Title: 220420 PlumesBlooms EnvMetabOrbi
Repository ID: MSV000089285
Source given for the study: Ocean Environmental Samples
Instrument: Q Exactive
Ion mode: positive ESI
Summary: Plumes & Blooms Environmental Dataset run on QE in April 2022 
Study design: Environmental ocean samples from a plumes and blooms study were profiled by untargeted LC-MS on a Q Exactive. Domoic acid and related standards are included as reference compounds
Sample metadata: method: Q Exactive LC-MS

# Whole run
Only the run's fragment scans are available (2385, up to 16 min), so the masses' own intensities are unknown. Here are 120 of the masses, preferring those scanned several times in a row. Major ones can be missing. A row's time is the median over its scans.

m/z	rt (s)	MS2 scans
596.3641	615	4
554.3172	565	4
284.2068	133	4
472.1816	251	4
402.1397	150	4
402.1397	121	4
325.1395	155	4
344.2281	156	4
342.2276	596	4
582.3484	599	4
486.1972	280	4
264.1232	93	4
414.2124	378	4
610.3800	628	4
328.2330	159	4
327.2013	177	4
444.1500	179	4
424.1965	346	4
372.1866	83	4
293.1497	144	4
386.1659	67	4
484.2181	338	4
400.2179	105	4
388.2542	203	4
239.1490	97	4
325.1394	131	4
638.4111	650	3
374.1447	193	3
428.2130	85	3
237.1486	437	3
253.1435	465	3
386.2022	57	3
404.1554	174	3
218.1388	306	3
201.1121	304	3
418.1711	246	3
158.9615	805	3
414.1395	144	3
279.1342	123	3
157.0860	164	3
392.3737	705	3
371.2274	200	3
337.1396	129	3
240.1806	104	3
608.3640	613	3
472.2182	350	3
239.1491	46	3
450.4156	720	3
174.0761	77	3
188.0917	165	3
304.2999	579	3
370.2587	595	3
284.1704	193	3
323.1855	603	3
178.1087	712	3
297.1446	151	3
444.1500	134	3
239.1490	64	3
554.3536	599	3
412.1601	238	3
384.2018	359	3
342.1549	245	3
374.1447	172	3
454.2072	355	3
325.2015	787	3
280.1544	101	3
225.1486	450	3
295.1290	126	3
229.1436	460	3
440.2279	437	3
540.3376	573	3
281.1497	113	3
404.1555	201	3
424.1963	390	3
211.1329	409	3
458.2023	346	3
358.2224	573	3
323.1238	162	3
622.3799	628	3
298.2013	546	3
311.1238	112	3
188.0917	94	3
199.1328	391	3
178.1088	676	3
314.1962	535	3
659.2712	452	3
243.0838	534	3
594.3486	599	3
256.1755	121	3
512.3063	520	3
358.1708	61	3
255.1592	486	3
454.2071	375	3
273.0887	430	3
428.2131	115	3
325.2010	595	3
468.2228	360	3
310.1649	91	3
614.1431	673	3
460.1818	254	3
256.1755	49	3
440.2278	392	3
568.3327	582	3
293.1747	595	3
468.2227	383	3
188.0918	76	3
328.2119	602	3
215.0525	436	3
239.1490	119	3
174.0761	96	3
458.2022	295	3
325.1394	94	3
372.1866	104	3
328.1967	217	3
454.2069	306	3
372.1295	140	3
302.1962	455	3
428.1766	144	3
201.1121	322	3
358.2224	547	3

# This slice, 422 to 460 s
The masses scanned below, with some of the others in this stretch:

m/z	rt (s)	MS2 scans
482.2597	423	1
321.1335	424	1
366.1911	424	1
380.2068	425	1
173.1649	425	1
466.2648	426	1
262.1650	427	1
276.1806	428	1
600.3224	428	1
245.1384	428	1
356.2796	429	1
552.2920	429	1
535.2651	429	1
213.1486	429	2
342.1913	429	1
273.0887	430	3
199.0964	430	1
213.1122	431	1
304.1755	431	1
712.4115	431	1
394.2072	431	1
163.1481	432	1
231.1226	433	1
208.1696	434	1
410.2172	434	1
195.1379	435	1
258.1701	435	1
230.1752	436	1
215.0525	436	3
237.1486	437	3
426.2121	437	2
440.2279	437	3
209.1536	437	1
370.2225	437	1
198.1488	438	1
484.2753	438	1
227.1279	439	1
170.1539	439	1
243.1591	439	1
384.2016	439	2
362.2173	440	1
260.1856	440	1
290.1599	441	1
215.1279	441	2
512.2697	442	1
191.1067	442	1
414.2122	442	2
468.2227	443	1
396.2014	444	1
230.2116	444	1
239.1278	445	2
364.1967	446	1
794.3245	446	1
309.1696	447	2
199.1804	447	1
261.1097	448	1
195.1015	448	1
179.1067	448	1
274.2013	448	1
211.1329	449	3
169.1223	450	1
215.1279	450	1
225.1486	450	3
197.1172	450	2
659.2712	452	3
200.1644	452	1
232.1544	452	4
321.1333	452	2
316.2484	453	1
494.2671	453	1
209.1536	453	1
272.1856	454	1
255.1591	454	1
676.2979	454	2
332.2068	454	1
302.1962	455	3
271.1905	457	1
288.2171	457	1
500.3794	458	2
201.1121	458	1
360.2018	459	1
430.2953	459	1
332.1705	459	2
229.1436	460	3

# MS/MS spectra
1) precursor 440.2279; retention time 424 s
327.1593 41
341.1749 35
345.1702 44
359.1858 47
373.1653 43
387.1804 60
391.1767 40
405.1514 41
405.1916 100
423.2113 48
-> Likely formula C22H30O8 ([M+NH4]+, ion C22H34NO8+). Confidence 0.96.
Fragment ions: m/z 405.1916 C22H29O7+ loss of H2O + NH3; m/z 387.1804 C22H27O6+ loss of 2 H2O + NH3; m/z 373.1653 C21H25O6+; m/z 359.1858 C21H27O5+; m/z 345.1702 C20H25O5+; m/z 341.1749 C21H25O4+; m/z 327.1593 C20H23O4+

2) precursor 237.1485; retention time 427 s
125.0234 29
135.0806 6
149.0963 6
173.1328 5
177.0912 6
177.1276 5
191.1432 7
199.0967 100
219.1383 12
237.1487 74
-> Likely formula C14H20O3 ([M+H]+, ion C14H21O3+).

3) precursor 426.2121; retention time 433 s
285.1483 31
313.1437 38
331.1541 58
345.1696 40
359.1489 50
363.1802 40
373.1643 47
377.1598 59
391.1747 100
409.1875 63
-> Likely formula C21H28O8 ([M+NH4]+, ion C21H32NO8+). Confidence 0.96.
Fragment ions: m/z 391.1747 C21H27O7+ loss of H2O + NH3; m/z 377.1598 C20H25O7+; m/z 373.1643 C21H25O6+ loss of 2 H2O + NH3; m/z 363.1802 C20H27O6+ loss of CH5NO2; m/z 359.1489 C20H23O6+; m/z 345.1696 C20H25O5+; m/z 331.1541 C19H23O5+; m/z 313.1437 C19H21O4+; m/z 285.1483 C18H21O3+

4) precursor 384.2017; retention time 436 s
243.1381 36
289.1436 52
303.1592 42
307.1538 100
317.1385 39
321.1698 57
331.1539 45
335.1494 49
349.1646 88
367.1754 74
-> Likely formula C19H26O7 ([M+NH4]+, ion C19H30NO7+). Confidence 0.97.
Fragment ions: m/z 367.1754 C19H27O7+ loss of NH3; m/z 349.1646 C19H25O6+ loss of H2O + NH3; m/z 335.1494 C18H23O6+; m/z 331.1539 C19H23O5+ loss of 2 H2O + NH3; m/z 321.1698 C18H25O5+ loss of CH5NO2; m/z 317.1385 C18H21O5+; m/z 307.1538 C17H23O5+ loss of C2H7NO2; m/z 303.1592 C18H23O4+; m/z 289.1436 C17H21O4+; m/z 243.1381 C16H19O2+

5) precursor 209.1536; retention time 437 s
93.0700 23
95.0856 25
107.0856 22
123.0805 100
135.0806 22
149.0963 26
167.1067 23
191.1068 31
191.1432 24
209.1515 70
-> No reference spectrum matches. No confident formula. Losses from the precursor: H2O to 191.1432, C3H6 to 167.1067. Fragments with one fitting formula: 149.0963 C10H13O+, 135.0806 C9H11O+, 123.0805 C8H11O+, 107.0856 C8H11+, 95.0856 C7H11+, 93.0700 C7H9+.

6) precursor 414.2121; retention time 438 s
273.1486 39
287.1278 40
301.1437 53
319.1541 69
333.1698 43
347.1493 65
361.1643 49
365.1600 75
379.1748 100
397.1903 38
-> Likely formula C20H28O8 ([M+NH4]+, ion C20H32NO8+). Confidence 0.98.
Fragment ions: m/z 379.1748 C20H27O7+ loss of H2O + NH3; m/z 365.1600 C19H25O7+; m/z 361.1643 C20H25O6+ loss of 2 H2O + NH3; m/z 347.1493 C19H23O6+; m/z 333.1698 C19H25O5+; m/z 319.1541 C18H23O5+; m/z 301.1437 C18H21O4+; m/z 287.1278 C17H19O4+; m/z 273.1486 C17H21O3+

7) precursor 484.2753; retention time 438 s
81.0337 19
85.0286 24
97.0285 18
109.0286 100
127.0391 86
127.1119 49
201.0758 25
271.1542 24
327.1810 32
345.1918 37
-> Best ion formula, uncertain: C21H42NO11+. Confidence 0.81.
Fragment ions: m/z 201.0758 C9H13O5+; m/z 127.1119 C8H15O+; m/z 127.0391 C6H7O3+; m/z 109.0286 C6H5O2+; m/z 97.0285 C5H5O2+; m/z 85.0286 C4H5O2+; m/z 81.0337 C5H5O+

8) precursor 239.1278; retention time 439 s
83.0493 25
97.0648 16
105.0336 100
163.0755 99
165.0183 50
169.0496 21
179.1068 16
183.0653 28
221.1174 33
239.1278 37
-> Likely formula C13H18O4 ([M+H]+, ion C13H19O4+). Confidence 0.90.
Fragment ions: m/z 239.1278 C13H19O4+ precursor; m/z 221.1174 C13H17O3+ loss of H2O; m/z 183.0653 C9H11O4+ loss of C4H8; m/z 179.1068 C11H15O2+ loss of C2H4O2; m/z 169.0496 C8H9O4+ loss of C5H10; m/z 163.0755 C10H11O2+ loss of C3H8O2; m/z 105.0336 C7H5O+ loss of C6H14O3; m/z 97.0648 C6H9O+ loss of C7H10O3; m/z 83.0493 C5H7O+ loss of C8H12O3

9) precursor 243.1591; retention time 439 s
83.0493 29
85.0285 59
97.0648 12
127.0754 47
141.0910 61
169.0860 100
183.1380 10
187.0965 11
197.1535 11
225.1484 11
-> Likely formula C13H22O4 ([M+H]+, ion C13H23O4+). Confidence 0.97.
Fragment ions: m/z 225.1484 C13H21O3+ loss of H2O; m/z 197.1535 C12H21O2+ loss of CH2O2; m/z 187.0965 C9H15O4+ loss of C4H8; m/z 183.1380 C11H19O2+ loss of C2H4O2; m/z 169.0860 C9H13O3+ loss of C4H10O; m/z 141.0910 C8H13O2+ loss of C5H10O2; m/z 127.0754 C7H11O2+ loss of C6H12O2; m/z 97.0648 C6H9O+ loss of C7H14O3; m/z 85.0285 C4H5O2+ loss of C9H18O2; m/z 83.0493 C5H7O+ loss of C8H16O3

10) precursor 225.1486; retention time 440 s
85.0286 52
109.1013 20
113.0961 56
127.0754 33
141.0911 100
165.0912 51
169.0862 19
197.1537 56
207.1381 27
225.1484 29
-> Composition C13H21O3+; not identified further. Confidence 0.99.
Fragment ions: m/z 225.1484 C13H21O3+ precursor; m/z 207.1381 C13H19O2+ loss of H2O; m/z 197.1537 C12H21O2+ loss of CO; m/z 169.0862 C9H13O3+ loss of C4H8; m/z 165.0912 C10H13O2+ loss of C3H8O; m/z 141.0911 C8H13O2+ loss of C5H8O; m/z 127.0754 C7H11O2+ loss of C6H10O; m/z 113.0961 C7H13O+ loss of C6H8O2; m/z 109.1013 C8H13+ loss of C5H8O3; m/z 85.0286 C4H5O2+ loss of C9H16O

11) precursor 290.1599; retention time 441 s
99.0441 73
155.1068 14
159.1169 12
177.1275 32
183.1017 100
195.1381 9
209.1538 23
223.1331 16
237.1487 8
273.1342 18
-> Best ion formula, uncertain: C13H24NO6+. Confidence 0.80.
Fragment ions: m/z 273.1342 C13H21O6+ loss of NH3; m/z 195.1381 C12H19O2+ loss of CH5NO4; m/z 183.1017 C10H15O3+ loss of C3H9NO3; m/z 177.1275 C12H17O+; m/z 159.1169 C12H15+; m/z 155.1068 C9H15O2+ loss of C4H9NO4; m/z 99.0441 C5H7O2+ loss of C8H17NO4

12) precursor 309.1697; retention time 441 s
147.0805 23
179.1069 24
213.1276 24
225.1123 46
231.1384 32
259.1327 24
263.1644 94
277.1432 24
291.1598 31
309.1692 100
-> Composition C17H25O5+; not identified further. Confidence 0.96.
Fragment ions: m/z 309.1692 C17H25O5+ precursor; m/z 291.1598 C17H23O4+ loss of H2O; m/z 277.1432 C16H21O4+ loss of CH4O; m/z 263.1644 C16H23O3+ loss of CH2O2; m/z 259.1327 C16H19O3+; m/z 231.1384 C15H19O2+ loss of C2H6O3; m/z 225.1123 C12H17O4+ loss of C5H8O; m/z 213.1276 C15H17O+; m/z 179.1069 C11H15O2+ loss of C6H10O3; m/z 147.0805 C10H11O+ loss of C7H14O4

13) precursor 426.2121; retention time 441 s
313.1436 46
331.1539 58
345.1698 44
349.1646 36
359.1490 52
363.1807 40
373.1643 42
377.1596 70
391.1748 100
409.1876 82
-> Likely formula C21H28O8 ([M+NH4]+, ion C21H32NO8+). Confidence 0.95.
Fragment ions: m/z 391.1748 C21H27O7+ loss of H2O + NH3; m/z 377.1596 C20H25O7+; m/z 373.1643 C21H25O6+ loss of 2 H2O + NH3; m/z 363.1807 C20H27O6+ loss of CH5NO2; m/z 359.1490 C20H23O6+; m/z 349.1646 C19H25O6+ loss of C2H7NO2; m/z 345.1698 C20H25O5+; m/z 331.1539 C19H23O5+; m/z 313.1436 C19H21O4+

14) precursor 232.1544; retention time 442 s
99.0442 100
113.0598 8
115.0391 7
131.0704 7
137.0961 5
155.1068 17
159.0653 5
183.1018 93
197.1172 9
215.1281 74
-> Composition C11H22NO4+; not identified further. Confidence 1.00.
Fragment ions: m/z 215.1281 C11H19O4+ loss of NH3; m/z 197.1172 C11H17O3+ loss of H2O + NH3; m/z 183.1018 C10H15O3+; m/z 159.0653 C7H11O4+ loss of C4H11N; m/z 155.1068 C9H15O2+ loss of C2H7NO2; m/z 137.0961 C9H13O+; m/z 131.0704 C6H11O3+ loss of C5H11NO; m/z 115.0391 C5H7O3+ loss of C6H15NO; m/z 113.0598 C6H9O2+ loss of C5H13NO2; m/z 99.0442 C5H7O2+ loss of C6H15NO2

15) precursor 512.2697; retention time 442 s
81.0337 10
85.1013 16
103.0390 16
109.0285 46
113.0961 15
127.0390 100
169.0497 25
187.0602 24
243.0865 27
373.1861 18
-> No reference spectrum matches. No confident formula. Fragments with one fitting formula: 169.0497 C8H9O4+, 127.0390 C6H7O3+, 113.0961 C7H13O+, 109.0285 C6H5O2+, 103.0390 C4H7O3+, 85.1013 C6H13+, 81.0337 C5H5O+.

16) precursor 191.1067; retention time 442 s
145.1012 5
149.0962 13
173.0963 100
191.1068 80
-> Composition C12H15O2+; not identified further. Confidence 1.00.
Fragment ions: m/z 191.1068 C12H15O2+ precursor; m/z 173.0963 C12H13O+ loss of H2O; m/z 149.0962 C10H13O+ loss of C2H2O; m/z 145.1012 C11H13+ loss of CH2O2

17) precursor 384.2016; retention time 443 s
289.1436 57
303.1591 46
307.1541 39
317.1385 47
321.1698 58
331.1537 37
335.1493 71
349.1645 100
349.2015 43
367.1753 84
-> Likely formula C19H26O7 ([M+NH4]+, ion C19H30NO7+). Confidence 0.97.
Fragment ions: m/z 367.1753 C19H27O7+ loss of NH3; m/z 349.1645 C19H25O6+ loss of H2O + NH3; m/z 335.1493 C18H23O6+; m/z 331.1537 C19H23O5+ loss of 2 H2O + NH3; m/z 321.1698 C18H25O5+ loss of CH5NO2; m/z 317.1385 C18H21O5+; m/z 307.1541 C17H23O5+ loss of C2H7NO2; m/z 303.1591 C18H23O4+; m/z 289.1436 C17H21O4+

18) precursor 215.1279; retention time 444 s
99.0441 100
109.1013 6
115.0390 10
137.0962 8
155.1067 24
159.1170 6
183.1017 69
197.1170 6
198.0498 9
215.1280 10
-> Composition C11H19O4+; not identified further. Confidence 1.00.
Fragment ions: m/z 215.1280 C11H19O4+ precursor; m/z 197.1170 C11H17O3+ loss of H2O; m/z 183.1017 C10H15O3+ loss of CH4O; m/z 155.1067 C9H15O2+ loss of C2H4O2; m/z 137.0962 C9H13O+ loss of C2H6O3; m/z 115.0390 C5H7O3+ loss of C6H12O; m/z 109.1013 C8H13+ loss of C3H6O4; m/z 99.0441 C5H7O2+ loss of C6H12O2

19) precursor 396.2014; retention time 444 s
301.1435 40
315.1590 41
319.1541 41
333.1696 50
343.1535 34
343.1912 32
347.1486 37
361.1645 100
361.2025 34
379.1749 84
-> Likely formula C20H26O7 ([M+NH4]+, ion C20H30NO7+). Confidence 0.97.
Fragment ions: m/z 379.1749 C20H27O7+ loss of NH3; m/z 361.1645 C20H25O6+ loss of H2O + NH3; m/z 347.1486 C19H23O6+; m/z 343.1535 C20H23O5+ loss of 2 H2O + NH3; m/z 333.1696 C19H25O5+ loss of CH5NO2; m/z 319.1541 C18H23O5+ loss of C2H7NO2; m/z 315.1590 C19H23O4+; m/z 301.1435 C18H21O4+

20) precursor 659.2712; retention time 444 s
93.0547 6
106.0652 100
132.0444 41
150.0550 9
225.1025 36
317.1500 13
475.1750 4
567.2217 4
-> Likely formula C35H38N4O9 ([M+H]+, ion C35H39N4O9+). Confidence 0.92. Class: Benzene and substituted derivatives.
Fragment ions: m/z 475.1750 C28H27O7+ loss of C7H12N4O2; m/z 317.1500 C17H21N2O4+; m/z 225.1025 C14H13N2O+; m/z 150.0550 C8H8NO2+; m/z 132.0444 C8H6NO+; m/z 106.0652 C7H8N+; m/z 93.0547 C3H9O3+
Chance of each structure for C35H38N4O9 [M+H]+: O=C(Nc1ccc(Cc2ccc(NC(=O)OCC(O)CO)cc2)cc1)Nc1ccc(Cc2ccc(NC(=O)OCC(O)CO)cc2)cc1 (in silico) (20%); not listed (80%)

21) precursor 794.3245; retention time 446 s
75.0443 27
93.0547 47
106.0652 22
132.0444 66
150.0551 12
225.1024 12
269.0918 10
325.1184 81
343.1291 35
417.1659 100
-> Best ion formula, uncertain: C39H48N5O13+. Confidence 0.67.
Fragment ions: m/z 417.1659 C21H25N2O7+; m/z 343.1291 C18H19N2O5+; m/z 325.1184 C18H17N2O4+; m/z 269.0918 C15H13N2O3+; m/z 225.1024 C14H13N2O+; m/z 150.0551 C8H8NO2+; m/z 132.0444 C8H6NO+; m/z 106.0652 C7H8N+; m/z 93.0547 C3H9O3+; m/z 75.0443 C3H7O2+

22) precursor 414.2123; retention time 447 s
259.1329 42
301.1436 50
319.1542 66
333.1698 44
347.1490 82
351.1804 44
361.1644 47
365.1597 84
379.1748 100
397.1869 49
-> Likely formula C20H28O8 ([M+NH4]+, ion C20H32NO8+). Confidence 0.98.
Fragment ions: m/z 397.1869 C20H29O8+ loss of NH3; m/z 379.1748 C20H27O7+ loss of H2O + NH3; m/z 365.1597 C19H25O7+; m/z 361.1644 C20H25O6+ loss of 2 H2O + NH3; m/z 351.1804 C19H27O6+ loss of CH5NO2; m/z 347.1490 C19H23O6+; m/z 333.1698 C19H25O5+; m/z 319.1542 C18H23O5+; m/z 301.1436 C18H21O4+

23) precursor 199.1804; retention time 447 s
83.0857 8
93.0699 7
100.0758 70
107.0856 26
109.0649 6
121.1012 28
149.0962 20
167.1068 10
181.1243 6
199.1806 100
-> Likely formula C11H22N2O ([M+H]+, ion C11H23N2O+). Confidence 0.86.
Fragment ions: m/z 199.1806 C11H23N2O+ precursor; m/z 121.1012 C9H13+; m/z 109.0649 C7H9O+; m/z 107.0856 C8H11+; m/z 100.0758 C5H10NO+ loss of C6H13N; m/z 93.0699 C7H9+; m/z 83.0857 C6H11+ loss of C5H12N2O

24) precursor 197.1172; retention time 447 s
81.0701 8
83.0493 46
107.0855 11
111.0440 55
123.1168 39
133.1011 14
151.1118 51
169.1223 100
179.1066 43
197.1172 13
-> Composition C11H17O3+; not identified further. Confidence 0.99.
Fragment ions: m/z 197.1172 C11H17O3+ precursor; m/z 179.1066 C11H15O2+ loss of H2O; m/z 169.1223 C10H17O2+ loss of CO; m/z 151.1118 C10H15O+ loss of CH2O2; m/z 133.1011 C10H13+ loss of CH2O2 + H2O; m/z 123.1168 C9H15+ loss of C2H2O3; m/z 111.0440 C6H7O2+ loss of C5H10O; m/z 107.0855 C8H11+ loss of C3H6O3; m/z 83.0493 C5H7O+ loss of C6H10O2; m/z 81.0701 C6H9+ loss of C5H8O3

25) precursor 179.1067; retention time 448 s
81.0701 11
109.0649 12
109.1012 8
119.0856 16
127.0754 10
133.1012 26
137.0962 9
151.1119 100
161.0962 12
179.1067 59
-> Composition C11H15O2+; not identified further. Confidence 1.00.
Fragment ions: m/z 179.1067 C11H15O2+ precursor; m/z 161.0962 C11H13O+ loss of H2O; m/z 151.1119 C10H15O+ loss of CO; m/z 137.0962 C9H13O+ loss of C2H2O; m/z 133.1012 C10H13+ loss of CH2O2; m/z 127.0754 C7H11O2+ loss of C4H4; m/z 119.0856 C9H11+ loss of C2H4O2; m/z 109.1012 C8H13+ loss of C3H2O2; m/z 109.0649 C7H9O+ loss of C4H6O; m/z 81.0701 C6H9+ loss of C5H6O2

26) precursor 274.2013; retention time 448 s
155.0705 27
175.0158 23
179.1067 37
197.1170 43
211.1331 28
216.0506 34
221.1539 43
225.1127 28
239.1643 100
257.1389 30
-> Best ion formula, uncertain: C14H28NO4+. Confidence 0.86.
Fragment ions: m/z 239.1643 C14H23O3+ loss of H2O + NH3; m/z 221.1539 C14H21O2+ loss of 2 H2O + NH3; m/z 211.1331 C12H19O3+; m/z 197.1170 C11H17O3+; m/z 179.1067 C11H15O2+

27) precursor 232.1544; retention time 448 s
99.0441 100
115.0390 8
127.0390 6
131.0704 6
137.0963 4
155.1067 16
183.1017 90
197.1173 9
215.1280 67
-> Composition C11H22NO4+; not identified further. Confidence 1.00.
Fragment ions: m/z 215.1280 C11H19O4+ loss of NH3; m/z 197.1173 C11H17O3+ loss of H2O + NH3; m/z 183.1017 C10H15O3+; m/z 155.1067 C9H15O2+ loss of C2H7NO2; m/z 137.0963 C9H13O+; m/z 131.0704 C6H11O3+ loss of C5H11NO; m/z 127.0390 C6H7O3+; m/z 115.0390 C5H7O3+ loss of C6H15NO; m/z 99.0441 C5H7O2+ loss of C6H15NO2

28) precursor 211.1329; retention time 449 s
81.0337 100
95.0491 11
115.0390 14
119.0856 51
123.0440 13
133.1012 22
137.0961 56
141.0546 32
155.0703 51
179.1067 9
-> Composition C12H19O3+; not identified further. Confidence 1.00.
Fragment ions: m/z 179.1067 C11H15O2+ loss of CH4O; m/z 155.0703 C8H11O3+ loss of C4H8; m/z 141.0546 C7H9O3+ loss of C5H10; m/z 137.0961 C9H13O+ loss of C3H6O2; m/z 133.1012 C10H13+ loss of C2H6O3; m/z 123.0440 C7H7O2+ loss of C5H12O; m/z 119.0856 C9H11+ loss of C3H8O3; m/z 115.0390 C5H7O3+ loss of C7H12; m/z 95.0491 C6H7O+ loss of C6H12O2; m/z 81.0337 C5H5O+ loss of C7H14O2

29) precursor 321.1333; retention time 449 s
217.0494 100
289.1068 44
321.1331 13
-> Likely formula C17H20O6 ([M+H]+, ion C17H21O6+). Confidence 0.94.
Fragment ions: m/z 321.1331 C17H21O6+ precursor; m/z 289.1068 C16H17O5+ loss of CH4O; m/z 217.0494 C12H9O4+ loss of C5H12O2

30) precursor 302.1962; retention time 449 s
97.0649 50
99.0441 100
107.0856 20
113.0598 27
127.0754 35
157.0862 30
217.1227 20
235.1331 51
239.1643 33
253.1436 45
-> Composition C15H28NO5+; not identified further. Confidence 0.98.
Fragment ions: m/z 253.1436 C14H21O4+; m/z 239.1643 C14H23O3+ loss of CH5NO2; m/z 235.1331 C14H19O3+; m/z 217.1227 C14H17O2+; m/z 157.0862 C8H13O3+ loss of C7H15NO2; m/z 127.0754 C7H11O2+ loss of C8H17NO3; m/z 113.0598 C6H9O2+ loss of C9H19NO3; m/z 107.0856 C8H11+ loss of C7H17NO5; m/z 99.0441 C5H7O2+; m/z 97.0649 C6H9O+

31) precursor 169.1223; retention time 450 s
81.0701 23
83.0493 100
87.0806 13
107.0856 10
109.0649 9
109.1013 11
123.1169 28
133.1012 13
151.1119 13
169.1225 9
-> Composition C10H17O2+; not identified further. Confidence 0.92.
Fragment ions: m/z 169.1225 C10H17O2+ precursor; m/z 151.1119 C10H15O+ loss of H2O; m/z 133.1012 C10H13+ loss of 2 H2O; m/z 123.1169 C9H15+ loss of CH2O2; m/z 109.1013 C8H13+ loss of C2H4O2; m/z 109.0649 C7H9O+ loss of C3H8O; m/z 107.0856 C8H11+ loss of C2H6O2; m/z 87.0806 C5H11O+ loss of C5H6O; m/z 83.0493 C5H7O+ loss of C5H10O; m/z 81.0701 C6H9+ loss of C4H8O2

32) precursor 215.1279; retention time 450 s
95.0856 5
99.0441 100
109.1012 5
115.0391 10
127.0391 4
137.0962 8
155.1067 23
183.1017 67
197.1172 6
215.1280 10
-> Composition C11H19O4+; not identified further. Confidence 1.00.
Fragment ions: m/z 215.1280 C11H19O4+ precursor; m/z 197.1172 C11H17O3+ loss of H2O; m/z 183.1017 C10H15O3+ loss of CH4O; m/z 155.1067 C9H15O2+ loss of C2H4O2; m/z 137.0962 C9H13O+ loss of C2H6O3; m/z 127.0391 C6H7O3+ loss of C5H12O; m/z 115.0391 C5H7O3+ loss of C6H12O; m/z 109.1012 C8H13+ loss of C3H6O4; m/z 99.0441 C5H7O2+ loss of C6H12O2; m/z 95.0856 C7H11+ loss of C4H8O4

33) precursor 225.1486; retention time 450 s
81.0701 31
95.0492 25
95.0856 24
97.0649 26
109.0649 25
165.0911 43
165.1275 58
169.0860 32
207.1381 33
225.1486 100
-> Composition C13H21O3+; not identified further. Confidence 1.00.
Fragment ions: m/z 225.1486 C13H21O3+ precursor; m/z 207.1381 C13H19O2+ loss of H2O; m/z 169.0860 C9H13O3+ loss of C4H8; m/z 165.1275 C11H17O+ loss of C2H4O2; m/z 165.0911 C10H13O2+ loss of C3H8O; m/z 109.0649 C7H9O+ loss of C6H12O2; m/z 97.0649 C6H9O+ loss of C7H12O2; m/z 95.0856 C7H11+ loss of C6H10O3; m/z 95.0492 C6H7O+ loss of C7H14O2; m/z 81.0701 C6H9+ loss of C7H12O3

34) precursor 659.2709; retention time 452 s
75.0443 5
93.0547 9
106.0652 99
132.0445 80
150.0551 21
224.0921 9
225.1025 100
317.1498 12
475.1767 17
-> Likely formula C35H38N4O9 ([M+H]+, ion C35H39N4O9+). Confidence 0.92.
Fragment ions: m/z 475.1767 C28H27O7+ loss of C7H12N4O2; m/z 317.1498 C17H21N2O4+; m/z 225.1025 C14H13N2O+; m/z 224.0921 C11H14NO4+; m/z 150.0551 C8H8NO2+; m/z 132.0445 C8H6NO+; m/z 106.0652 C7H8N+; m/z 93.0547 C3H9O3+; m/z 75.0443 C3H7O2+
Chance of each structure for C35H38N4O9 [M+H]+: O=C(Nc1ccc(Cc2ccc(NC(=O)OCC(O)CO)cc2)cc1)Nc1ccc(Cc2ccc(NC(=O)OCC(O)CO)cc2)cc1 (in silico) (20%); not listed (80%)

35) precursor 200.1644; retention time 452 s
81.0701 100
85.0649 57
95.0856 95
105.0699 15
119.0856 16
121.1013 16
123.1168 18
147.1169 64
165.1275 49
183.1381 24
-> Composition C11H22NO2+; not identified further. Confidence 0.96.
Fragment ions: m/z 183.1381 C11H19O2+ loss of NH3; m/z 165.1275 C11H17O+ loss of H2O + NH3; m/z 147.1169 C11H15+ loss of 2 H2O + NH3; m/z 123.1168 C9H15+ loss of C2H7NO2; m/z 121.1013 C9H13+; m/z 119.0856 C9H11+; m/z 105.0699 C8H9+; m/z 95.0856 C7H11+ loss of C4H11NO2; m/z 85.0649 C5H9O+ loss of C6H13NO; m/z 81.0701 C6H9+ loss of C5H13NO2

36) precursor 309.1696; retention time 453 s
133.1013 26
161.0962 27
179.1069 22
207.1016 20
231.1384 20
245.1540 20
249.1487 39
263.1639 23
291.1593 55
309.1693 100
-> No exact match. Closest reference: artemisinin, CC1CCC2C(C)C(=O)OC3OC4(C)CCC1C32OO4 ([M+H-H2O]+ 265.1434), shifted by +44.0262 (+C2H4O). Ion formula C17H25O5+. The link is tentative.
Fragment ions: m/z 309.1693 C17H25O5+ precursor; m/z 291.1593 C17H23O4+ loss of H2O; m/z 263.1639 C16H23O3+ loss of CH2O2; m/z 249.1487 C15H21O3+ loss of C2H4O2; m/z 245.1540 C16H21O2+ loss of CH2O2 + H2O; m/z 231.1384 C15H19O2+ loss of C2H6O3; m/z 207.1016 C12H15O3+ loss of C5H10O2; m/z 179.1069 C11H15O2+ loss of C6H10O3; m/z 161.0962 C11H13O+ loss of C6H12O4; m/z 133.1013 C10H13+ loss of C7H12O5

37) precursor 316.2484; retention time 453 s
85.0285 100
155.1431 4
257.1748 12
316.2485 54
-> acylcarnitine; CAR 10:0; C17H33NO4; [M+H]+.
Fragment ions: m/z 316.2485 C17H34NO4+ precursor; m/z 257.1748 C14H25O4+ loss of C3H9N; m/z 155.1431 C10H19O+ loss of C7H15NO3; m/z 85.0285 C4H5O2+

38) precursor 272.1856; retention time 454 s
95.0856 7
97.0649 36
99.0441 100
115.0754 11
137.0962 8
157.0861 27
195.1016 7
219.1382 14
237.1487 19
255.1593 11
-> Composition C14H26NO4+; not identified further. Confidence 1.00.
Fragment ions: m/z 255.1593 C14H23O4+ loss of NH3; m/z 237.1487 C14H21O3+ loss of H2O + NH3; m/z 219.1382 C14H19O2+ loss of 2 H2O + NH3; m/z 195.1016 C11H15O3+; m/z 157.0861 C8H13O3+ loss of C6H13NO; m/z 137.0962 C9H13O+ loss of C5H13NO3; m/z 115.0754 C6H11O2+ loss of C8H15NO2; m/z 99.0441 C5H7O2+ loss of C9H19NO2; m/z 97.0649 C6H9O+ loss of C8H17NO3; m/z 95.0856 C7H11+ loss of C7H15NO4

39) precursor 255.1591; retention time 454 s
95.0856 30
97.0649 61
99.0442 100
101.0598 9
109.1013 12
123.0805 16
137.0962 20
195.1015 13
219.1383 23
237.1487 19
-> Composition C14H23O4+; not identified further. Confidence 0.99.
Fragment ions: m/z 237.1487 C14H21O3+ loss of H2O; m/z 219.1383 C14H19O2+ loss of 2 H2O; m/z 195.1015 C11H15O3+ loss of C3H8O; m/z 137.0962 C9H13O+ loss of C5H10O3; m/z 123.0805 C8H11O+ loss of C6H12O3; m/z 109.1013 C8H13+ loss of C6H10O4; m/z 101.0598 C5H9O2+ loss of C9H14O2; m/z 99.0442 C5H7O2+ loss of C9H16O2; m/z 97.0649 C6H9O+ loss of C8H14O3; m/z 95.0856 C7H11+ loss of C7H12O4

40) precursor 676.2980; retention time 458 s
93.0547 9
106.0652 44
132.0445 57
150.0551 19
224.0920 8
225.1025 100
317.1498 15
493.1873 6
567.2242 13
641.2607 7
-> This mass peaks at the same time as that of scan 20, and together they fit one molecule, C35H38N4O9, as [M+H]+ there and [M+NH4]+ here. So this ion is probably C35H42N5O9+.
Fragment ions: m/z 641.2607 C35H37N4O8+ loss of H2O + NH3; m/z 567.2242 C32H31N4O6+; m/z 493.1873 C28H29O8+ loss of C7H13N5O; m/z 317.1498 C17H21N2O4+; m/z 225.1025 C14H13N2O+; m/z 224.0920 C11H14NO4+; m/z 150.0551 C8H8NO2+; m/z 132.0445 C8H6NO+; m/z 106.0652 C7H8N+; m/z 93.0547 C3H9O3+
Chance of each structure for C35H38N4O9 [M+NH4]+: O=C(Nc1ccc(Cc2ccc(NC(=O)OCC(O)CO)cc2)cc1)Nc1ccc(Cc2ccc(NC(=O)OCC(O)CO)cc2)cc1 (in silico) (20%); not listed (80%)

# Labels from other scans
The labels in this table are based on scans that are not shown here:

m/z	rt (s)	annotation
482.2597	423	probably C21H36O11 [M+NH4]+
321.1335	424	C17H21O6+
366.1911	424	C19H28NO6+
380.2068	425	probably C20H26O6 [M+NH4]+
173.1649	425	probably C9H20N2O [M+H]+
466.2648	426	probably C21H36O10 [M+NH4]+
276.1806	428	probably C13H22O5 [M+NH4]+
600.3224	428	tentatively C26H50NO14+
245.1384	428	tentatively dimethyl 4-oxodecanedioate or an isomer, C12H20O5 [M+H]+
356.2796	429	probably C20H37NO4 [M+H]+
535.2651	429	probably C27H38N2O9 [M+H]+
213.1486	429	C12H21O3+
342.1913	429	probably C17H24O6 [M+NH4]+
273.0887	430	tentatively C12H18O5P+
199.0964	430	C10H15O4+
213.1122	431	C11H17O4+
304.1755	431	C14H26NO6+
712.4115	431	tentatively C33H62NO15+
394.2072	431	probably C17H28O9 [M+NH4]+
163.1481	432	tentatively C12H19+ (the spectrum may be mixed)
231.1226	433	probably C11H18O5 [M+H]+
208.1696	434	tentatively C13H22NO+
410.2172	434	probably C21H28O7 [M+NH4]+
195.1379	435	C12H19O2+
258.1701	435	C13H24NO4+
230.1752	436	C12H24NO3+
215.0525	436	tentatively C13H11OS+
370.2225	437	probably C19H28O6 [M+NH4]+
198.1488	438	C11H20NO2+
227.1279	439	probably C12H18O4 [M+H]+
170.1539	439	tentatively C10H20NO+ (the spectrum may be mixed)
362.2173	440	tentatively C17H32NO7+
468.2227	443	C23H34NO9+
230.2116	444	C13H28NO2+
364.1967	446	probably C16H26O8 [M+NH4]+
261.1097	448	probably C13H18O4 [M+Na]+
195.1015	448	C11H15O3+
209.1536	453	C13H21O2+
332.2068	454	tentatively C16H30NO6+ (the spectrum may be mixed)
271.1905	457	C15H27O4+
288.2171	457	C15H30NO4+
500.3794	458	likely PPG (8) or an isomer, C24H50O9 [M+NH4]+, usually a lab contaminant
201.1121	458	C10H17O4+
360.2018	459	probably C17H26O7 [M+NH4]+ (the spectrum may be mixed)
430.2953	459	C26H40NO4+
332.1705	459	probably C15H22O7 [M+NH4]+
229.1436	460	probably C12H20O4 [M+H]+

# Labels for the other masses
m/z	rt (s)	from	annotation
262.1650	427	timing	probably [M+NH4]+ of the molecule that gives 245.1384 (tentatively dimethyl 4-oxodecanedioate or an isomer)
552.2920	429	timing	probably [M+NH4]+ of the molecule that gives 535.2651 (C27H38N2O9)
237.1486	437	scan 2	probably C14H20O3 [M+H]+
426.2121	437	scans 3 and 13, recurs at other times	probably C21H28O8 [M+NH4]+ (perhaps background, or a peak's tail)
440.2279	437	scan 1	probably C22H30O8 [M+NH4]+
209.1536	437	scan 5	unknown
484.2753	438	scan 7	tentatively C21H42NO11+
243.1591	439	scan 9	probably C13H22O4 [M+H]+
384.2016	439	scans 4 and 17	probably C19H26O7 [M+NH4]+
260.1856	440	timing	probably [M+NH4]+ of the molecule that gives 243.1591 (C13H22O4)
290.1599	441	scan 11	tentatively C13H24NO6+
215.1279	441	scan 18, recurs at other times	C11H19O4+ (perhaps background, or a peak's tail)
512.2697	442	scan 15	unknown
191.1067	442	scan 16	C12H15O2+
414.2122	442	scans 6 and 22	probably C20H28O8 [M+NH4]+
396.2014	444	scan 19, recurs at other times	probably C20H26O7 [M+NH4]+ (perhaps background, or a peak's tail)
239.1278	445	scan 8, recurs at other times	probably C13H18O4 [M+H]+ (perhaps background, or a peak's tail)
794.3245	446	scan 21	tentatively C39H48N5O13+
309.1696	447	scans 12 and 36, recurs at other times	C17H25O5+ (perhaps background, or a peak's tail)
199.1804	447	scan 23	probably C11H22N2O [M+H]+
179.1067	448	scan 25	C11H15O2+
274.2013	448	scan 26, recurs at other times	tentatively C14H28NO4+ (perhaps background, or a peak's tail)
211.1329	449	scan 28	C12H19O3+
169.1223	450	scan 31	C10H17O2+
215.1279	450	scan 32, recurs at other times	C11H19O4+ (perhaps background, or a peak's tail)
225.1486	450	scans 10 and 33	C13H21O3+
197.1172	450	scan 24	C11H17O3+
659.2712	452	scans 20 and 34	probably C35H38N4O9 [M+H]+
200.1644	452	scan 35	C11H22NO2+
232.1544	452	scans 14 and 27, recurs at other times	C11H22NO4+ (perhaps background, or a peak's tail)
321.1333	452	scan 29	probably C17H20O6 [M+H]+
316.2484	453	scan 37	CAR 10:0, C17H33NO4 [M+H]+
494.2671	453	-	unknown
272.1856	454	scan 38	C14H26NO4+
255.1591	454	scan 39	C14H23O4+
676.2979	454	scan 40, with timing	probably [M+NH4]+ of the molecule that gives 659.2712 (C35H38N4O9)
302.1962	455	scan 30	C15H28NO5+

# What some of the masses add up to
- At 428 s, 2 masses probably come from one molecule, tentatively dimethyl 4-oxodecanedioate or an isomer (C12H20O5): 245.1384 [M+H]+ and 262.1650 [M+NH4]+.
- At 429 s, 2 masses probably come from one molecule, C27H38N2O9: 535.2651 [M+H]+ and 552.2920 [M+NH4]+.
- At 439 s, 2 masses probably come from one molecule, C13H22O4: 243.1591 [M+H]+ and 260.1856 [M+NH4]+.
- At 452 s, 2 masses probably come from one molecule, C35H38N4O9: 659.2712 [M+H]+ and 676.2979 [M+NH4]+.